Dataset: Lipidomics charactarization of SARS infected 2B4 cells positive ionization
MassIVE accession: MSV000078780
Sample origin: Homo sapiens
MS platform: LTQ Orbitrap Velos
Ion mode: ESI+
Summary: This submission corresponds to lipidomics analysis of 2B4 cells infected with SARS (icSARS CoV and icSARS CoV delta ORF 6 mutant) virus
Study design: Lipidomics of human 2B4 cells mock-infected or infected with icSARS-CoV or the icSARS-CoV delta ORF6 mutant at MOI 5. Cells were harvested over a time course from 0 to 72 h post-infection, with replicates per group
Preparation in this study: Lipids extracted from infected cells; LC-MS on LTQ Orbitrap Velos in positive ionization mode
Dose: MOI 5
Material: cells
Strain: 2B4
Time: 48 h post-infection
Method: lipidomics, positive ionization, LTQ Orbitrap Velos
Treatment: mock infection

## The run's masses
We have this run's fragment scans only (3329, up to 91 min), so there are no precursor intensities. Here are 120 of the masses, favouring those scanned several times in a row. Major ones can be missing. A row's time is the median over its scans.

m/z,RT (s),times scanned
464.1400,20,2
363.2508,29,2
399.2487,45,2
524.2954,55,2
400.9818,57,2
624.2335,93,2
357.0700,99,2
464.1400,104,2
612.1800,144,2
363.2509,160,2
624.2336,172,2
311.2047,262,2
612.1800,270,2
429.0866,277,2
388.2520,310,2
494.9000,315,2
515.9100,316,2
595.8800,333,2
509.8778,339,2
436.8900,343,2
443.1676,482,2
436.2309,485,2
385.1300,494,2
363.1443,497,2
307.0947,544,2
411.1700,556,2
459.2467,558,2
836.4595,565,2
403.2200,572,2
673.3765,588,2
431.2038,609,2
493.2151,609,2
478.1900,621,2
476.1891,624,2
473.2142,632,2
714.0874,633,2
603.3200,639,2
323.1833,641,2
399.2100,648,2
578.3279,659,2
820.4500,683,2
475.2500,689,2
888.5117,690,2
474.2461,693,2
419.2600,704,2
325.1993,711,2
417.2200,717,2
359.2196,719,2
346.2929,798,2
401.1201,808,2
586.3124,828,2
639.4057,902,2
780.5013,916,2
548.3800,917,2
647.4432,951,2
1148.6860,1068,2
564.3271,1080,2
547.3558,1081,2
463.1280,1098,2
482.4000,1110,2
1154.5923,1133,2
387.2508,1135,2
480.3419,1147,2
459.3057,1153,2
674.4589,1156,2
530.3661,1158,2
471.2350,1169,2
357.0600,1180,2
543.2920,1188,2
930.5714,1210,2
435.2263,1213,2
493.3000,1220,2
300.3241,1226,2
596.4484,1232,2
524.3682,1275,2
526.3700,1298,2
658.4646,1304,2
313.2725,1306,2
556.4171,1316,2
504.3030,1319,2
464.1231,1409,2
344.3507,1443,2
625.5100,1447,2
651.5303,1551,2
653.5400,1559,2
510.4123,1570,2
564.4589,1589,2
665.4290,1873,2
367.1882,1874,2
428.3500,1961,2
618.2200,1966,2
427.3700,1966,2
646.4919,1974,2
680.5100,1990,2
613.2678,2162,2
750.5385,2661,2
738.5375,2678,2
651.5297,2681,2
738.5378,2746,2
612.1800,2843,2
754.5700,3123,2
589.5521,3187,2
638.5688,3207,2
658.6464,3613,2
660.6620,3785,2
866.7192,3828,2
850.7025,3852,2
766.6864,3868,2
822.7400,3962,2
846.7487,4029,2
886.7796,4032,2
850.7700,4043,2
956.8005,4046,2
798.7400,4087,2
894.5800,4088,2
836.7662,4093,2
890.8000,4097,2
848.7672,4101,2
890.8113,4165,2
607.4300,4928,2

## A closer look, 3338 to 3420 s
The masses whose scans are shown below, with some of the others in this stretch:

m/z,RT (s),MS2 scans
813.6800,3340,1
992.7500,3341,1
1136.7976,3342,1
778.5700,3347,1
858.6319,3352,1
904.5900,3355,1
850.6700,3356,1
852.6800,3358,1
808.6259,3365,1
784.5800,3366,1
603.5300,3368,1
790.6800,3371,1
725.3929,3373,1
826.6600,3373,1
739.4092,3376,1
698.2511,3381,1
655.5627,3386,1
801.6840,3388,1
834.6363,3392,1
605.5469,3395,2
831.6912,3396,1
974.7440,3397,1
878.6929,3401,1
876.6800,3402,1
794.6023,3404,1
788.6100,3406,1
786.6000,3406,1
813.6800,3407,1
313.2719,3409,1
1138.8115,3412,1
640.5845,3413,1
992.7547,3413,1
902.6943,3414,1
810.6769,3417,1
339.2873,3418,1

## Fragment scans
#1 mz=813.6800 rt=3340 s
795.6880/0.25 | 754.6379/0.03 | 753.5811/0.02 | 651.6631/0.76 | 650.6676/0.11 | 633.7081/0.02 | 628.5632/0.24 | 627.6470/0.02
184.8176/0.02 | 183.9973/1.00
Tentative composition C47H94N2O6P+. A better scan would help confirm this. Some main peaks are unassigned, so the spectrum may be mixed.

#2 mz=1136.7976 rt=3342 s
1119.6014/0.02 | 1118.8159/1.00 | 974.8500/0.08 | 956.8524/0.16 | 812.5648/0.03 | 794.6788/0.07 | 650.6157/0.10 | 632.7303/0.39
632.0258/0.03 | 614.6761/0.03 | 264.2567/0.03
Tentative composition C60H114NO18+. A better scan would help confirm this. Some main peaks are unassigned, so the spectrum may be mixed.

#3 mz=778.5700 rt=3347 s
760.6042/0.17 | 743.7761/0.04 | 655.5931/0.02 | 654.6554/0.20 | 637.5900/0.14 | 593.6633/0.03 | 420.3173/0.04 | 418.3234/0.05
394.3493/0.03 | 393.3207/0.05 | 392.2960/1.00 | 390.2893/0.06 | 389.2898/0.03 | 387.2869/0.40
Tentative composition C45H81NO7P+. A better scan would help confirm this.

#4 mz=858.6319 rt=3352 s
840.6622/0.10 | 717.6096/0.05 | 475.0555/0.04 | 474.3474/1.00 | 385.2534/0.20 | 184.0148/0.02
Composition C51H89NO7P+; not identified further. Confidence 0.96. Class: Glycerophospholipids. A better scan would help confirm this.

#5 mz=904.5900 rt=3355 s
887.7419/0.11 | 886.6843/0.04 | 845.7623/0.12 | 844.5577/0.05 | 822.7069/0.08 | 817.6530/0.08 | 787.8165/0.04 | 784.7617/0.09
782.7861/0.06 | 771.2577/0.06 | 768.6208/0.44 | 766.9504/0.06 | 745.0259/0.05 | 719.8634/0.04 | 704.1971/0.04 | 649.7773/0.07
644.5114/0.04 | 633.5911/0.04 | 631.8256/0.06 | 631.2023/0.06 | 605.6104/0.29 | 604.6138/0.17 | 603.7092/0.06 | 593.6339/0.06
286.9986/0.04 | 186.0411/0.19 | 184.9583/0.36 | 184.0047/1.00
Tentative composition C47H87NO13P+. This ion alone may not settle the call.

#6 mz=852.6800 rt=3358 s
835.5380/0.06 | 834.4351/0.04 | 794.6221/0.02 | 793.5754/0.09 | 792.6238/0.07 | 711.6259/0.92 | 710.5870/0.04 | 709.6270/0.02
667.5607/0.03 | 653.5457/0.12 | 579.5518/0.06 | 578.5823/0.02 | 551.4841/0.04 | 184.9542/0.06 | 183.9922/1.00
Tentative composition C50H95NO7P+. A better scan would help confirm this. Confidence 0.70.
Peak assignments: 792.6238 C47H87NO6P+ loss of C3H8O; 711.6259 C47H83O4+; 653.5457 C36H78O7P+ loss of C14H17N

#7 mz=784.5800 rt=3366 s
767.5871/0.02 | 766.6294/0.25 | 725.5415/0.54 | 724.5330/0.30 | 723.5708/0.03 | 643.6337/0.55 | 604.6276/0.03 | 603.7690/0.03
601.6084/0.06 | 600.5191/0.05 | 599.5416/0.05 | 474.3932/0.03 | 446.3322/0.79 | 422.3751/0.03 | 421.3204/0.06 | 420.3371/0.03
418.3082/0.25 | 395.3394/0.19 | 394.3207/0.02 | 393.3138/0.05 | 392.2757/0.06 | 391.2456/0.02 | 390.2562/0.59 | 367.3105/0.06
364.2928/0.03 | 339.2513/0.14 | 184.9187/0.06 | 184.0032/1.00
Tentative composition C44H83NO8P+.

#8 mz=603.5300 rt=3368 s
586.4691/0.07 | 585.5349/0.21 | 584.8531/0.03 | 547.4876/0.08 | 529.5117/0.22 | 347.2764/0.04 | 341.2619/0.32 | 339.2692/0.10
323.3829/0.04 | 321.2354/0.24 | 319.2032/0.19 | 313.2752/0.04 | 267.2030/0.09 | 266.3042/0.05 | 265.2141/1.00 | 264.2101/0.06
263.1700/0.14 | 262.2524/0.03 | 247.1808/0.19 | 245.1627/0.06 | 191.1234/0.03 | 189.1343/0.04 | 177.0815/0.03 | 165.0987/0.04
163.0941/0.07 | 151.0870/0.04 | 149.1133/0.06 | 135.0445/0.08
Composition C39H71O4+; not identified further. A better scan would help confirm this.

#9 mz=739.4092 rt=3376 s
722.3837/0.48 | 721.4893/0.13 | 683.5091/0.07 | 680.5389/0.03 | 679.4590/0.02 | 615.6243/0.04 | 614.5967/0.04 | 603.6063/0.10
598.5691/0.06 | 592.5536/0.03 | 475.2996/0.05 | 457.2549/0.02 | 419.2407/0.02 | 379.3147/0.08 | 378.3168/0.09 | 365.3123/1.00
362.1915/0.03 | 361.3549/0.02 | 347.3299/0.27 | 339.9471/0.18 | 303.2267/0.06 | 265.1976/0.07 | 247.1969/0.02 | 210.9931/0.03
Precursor loses NH3 to 722.3837.

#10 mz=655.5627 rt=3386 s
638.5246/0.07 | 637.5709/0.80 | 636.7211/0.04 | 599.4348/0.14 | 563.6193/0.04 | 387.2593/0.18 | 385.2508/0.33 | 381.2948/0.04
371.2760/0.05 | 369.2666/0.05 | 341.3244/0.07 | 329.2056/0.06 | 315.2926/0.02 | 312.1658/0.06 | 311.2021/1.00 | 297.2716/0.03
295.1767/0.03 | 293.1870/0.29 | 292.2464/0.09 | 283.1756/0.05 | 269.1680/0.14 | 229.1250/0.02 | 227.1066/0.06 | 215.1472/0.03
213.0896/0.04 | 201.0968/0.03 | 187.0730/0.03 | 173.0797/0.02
Tentative composition C43H75O4+. A better scan would help confirm this. Some main peaks are unassigned, so the spectrum may be mixed.

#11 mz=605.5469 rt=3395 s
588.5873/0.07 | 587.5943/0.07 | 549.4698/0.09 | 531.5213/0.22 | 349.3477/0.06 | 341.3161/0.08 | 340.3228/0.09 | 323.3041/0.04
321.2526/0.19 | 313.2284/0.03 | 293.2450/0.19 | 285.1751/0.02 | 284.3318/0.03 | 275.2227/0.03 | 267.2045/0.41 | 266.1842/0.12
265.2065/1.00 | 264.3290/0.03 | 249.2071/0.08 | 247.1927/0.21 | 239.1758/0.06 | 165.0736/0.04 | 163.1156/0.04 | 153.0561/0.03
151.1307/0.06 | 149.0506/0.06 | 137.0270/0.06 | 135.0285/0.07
Composition C39H73O4+; not identified further. A better scan would help confirm this.

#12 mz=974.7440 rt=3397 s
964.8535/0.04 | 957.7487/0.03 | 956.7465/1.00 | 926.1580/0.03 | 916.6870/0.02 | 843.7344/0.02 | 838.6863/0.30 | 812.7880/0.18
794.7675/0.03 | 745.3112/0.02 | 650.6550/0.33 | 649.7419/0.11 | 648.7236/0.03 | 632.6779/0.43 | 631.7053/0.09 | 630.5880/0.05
Tentative composition C54H104NO13+.

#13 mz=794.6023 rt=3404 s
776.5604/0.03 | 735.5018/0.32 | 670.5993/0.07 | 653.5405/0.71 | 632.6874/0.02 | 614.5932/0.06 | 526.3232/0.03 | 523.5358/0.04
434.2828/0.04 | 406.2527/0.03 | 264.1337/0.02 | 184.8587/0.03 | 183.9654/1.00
Tentative composition C46H85NO7P+.

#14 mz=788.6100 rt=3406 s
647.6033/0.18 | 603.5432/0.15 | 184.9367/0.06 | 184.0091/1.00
Tentative composition C44H87NO8P+.

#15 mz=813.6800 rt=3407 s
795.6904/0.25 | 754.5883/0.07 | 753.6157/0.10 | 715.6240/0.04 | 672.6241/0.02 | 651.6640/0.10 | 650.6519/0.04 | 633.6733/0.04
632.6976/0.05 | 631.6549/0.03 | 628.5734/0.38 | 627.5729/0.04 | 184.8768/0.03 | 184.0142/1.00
Tentatively the lipid SM 42:2;O2 (C47H93N2O6P, [M+H]+). Confidence 0.60.
Peak assignments: 628.5734 C38H79NO3P+ loss of C9H15NO3; 184.0142 C7H7NO3P+

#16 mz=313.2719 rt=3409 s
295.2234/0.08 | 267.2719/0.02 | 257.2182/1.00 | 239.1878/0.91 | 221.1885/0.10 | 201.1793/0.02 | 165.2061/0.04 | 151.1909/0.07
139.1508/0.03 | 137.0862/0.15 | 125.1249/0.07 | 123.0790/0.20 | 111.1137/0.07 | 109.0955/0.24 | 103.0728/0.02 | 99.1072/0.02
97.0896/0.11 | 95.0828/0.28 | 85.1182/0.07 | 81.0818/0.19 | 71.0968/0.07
Composition C19H37O3+; not identified further. A better scan would help confirm this. Some main peaks are unassigned, so the spectrum may be mixed.

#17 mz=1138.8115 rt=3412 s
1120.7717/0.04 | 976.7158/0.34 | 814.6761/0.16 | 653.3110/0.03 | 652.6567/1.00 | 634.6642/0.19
C60H116NO18+; most likely C60H115NO18 as [M+H]+. No structure assigned. Confidence 0.71. Class: Sphingolipids.
Peak assignments: 976.7158 C57H100O12+•; 814.6761 C47H92NO9+; 652.6567 C42H86NO3+

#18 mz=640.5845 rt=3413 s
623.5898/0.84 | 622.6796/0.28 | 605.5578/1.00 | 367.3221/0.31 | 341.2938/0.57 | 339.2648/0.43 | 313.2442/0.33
Tentative composition C39H78NO5+. Some main peaks are unassigned, so the spectrum may be mixed.

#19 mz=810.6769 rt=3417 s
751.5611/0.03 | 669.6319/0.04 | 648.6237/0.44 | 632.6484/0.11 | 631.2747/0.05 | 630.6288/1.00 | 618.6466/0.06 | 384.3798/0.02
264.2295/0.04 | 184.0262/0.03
Tentatively the lipid HexCer 42:2;O2 (C48H91NO8, [M+H]+). Confidence 0.65.
Peak assignments: 648.6237 C42H82NO3+ loss of C6H10O5

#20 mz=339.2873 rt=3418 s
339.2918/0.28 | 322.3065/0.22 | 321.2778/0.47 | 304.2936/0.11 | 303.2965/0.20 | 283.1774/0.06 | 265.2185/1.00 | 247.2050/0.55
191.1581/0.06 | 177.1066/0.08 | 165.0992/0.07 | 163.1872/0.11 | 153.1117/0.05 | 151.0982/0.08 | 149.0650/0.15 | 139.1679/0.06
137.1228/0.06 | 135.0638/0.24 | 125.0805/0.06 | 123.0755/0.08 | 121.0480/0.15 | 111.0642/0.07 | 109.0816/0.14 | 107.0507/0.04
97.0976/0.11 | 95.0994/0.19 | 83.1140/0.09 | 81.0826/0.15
Tentative composition C21H39O3+. Some main peaks are unassigned, so the spectrum may be mixed.

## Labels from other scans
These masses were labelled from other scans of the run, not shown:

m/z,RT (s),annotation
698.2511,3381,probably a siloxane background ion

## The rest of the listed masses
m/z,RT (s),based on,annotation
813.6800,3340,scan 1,tentatively C47H94N2O6P+ (the spectrum may be mixed)
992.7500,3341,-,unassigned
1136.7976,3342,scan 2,tentatively C60H114NO18+ (the spectrum may be mixed)
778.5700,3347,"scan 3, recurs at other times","tentatively C45H81NO7P+ (perhaps background, or a peak's tail)"
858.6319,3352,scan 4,probably C51H89NO7P+
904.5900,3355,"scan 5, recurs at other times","tentatively C47H87NO13P+ (perhaps background, or a peak's tail)"
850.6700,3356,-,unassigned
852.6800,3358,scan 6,tentatively C50H95NO7P+
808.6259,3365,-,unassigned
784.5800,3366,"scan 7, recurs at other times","tentatively C44H83NO8P+ (perhaps background, or a peak's tail)"
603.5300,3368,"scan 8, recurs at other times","probably C39H71O4+ (perhaps background, or a peak's tail)"
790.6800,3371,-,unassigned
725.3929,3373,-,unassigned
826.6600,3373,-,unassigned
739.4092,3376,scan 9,unassigned
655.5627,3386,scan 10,tentatively C43H75O4+ (the spectrum may be mixed)
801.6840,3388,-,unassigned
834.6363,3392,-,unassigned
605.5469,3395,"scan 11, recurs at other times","probably C39H73O4+ (perhaps background, or a peak's tail)"
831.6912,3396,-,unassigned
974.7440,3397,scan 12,tentatively C54H104NO13+
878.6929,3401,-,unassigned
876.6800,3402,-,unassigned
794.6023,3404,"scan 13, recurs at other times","tentatively C46H85NO7P+ (perhaps background, or a peak's tail)"
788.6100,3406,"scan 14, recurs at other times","tentatively C44H87NO8P+ (perhaps background, or a peak's tail)"
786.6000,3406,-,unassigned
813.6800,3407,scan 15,"tentatively SM 42:2;O2, C47H93N2O6P [M+H]+"
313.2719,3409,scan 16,probably C19H37O3+ (the spectrum may be mixed)
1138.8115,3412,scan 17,probably C60H115NO18 [M+H]+
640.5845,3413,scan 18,tentatively C39H78NO5+ (the spectrum may be mixed)
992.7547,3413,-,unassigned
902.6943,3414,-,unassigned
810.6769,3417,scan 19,"tentatively HexCer 42:2;O2, C48H91NO8 [M+H]+"
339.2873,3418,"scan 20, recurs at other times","tentatively C21H39O3+ (the spectrum may be mixed) (perhaps background, or a peak's tail)"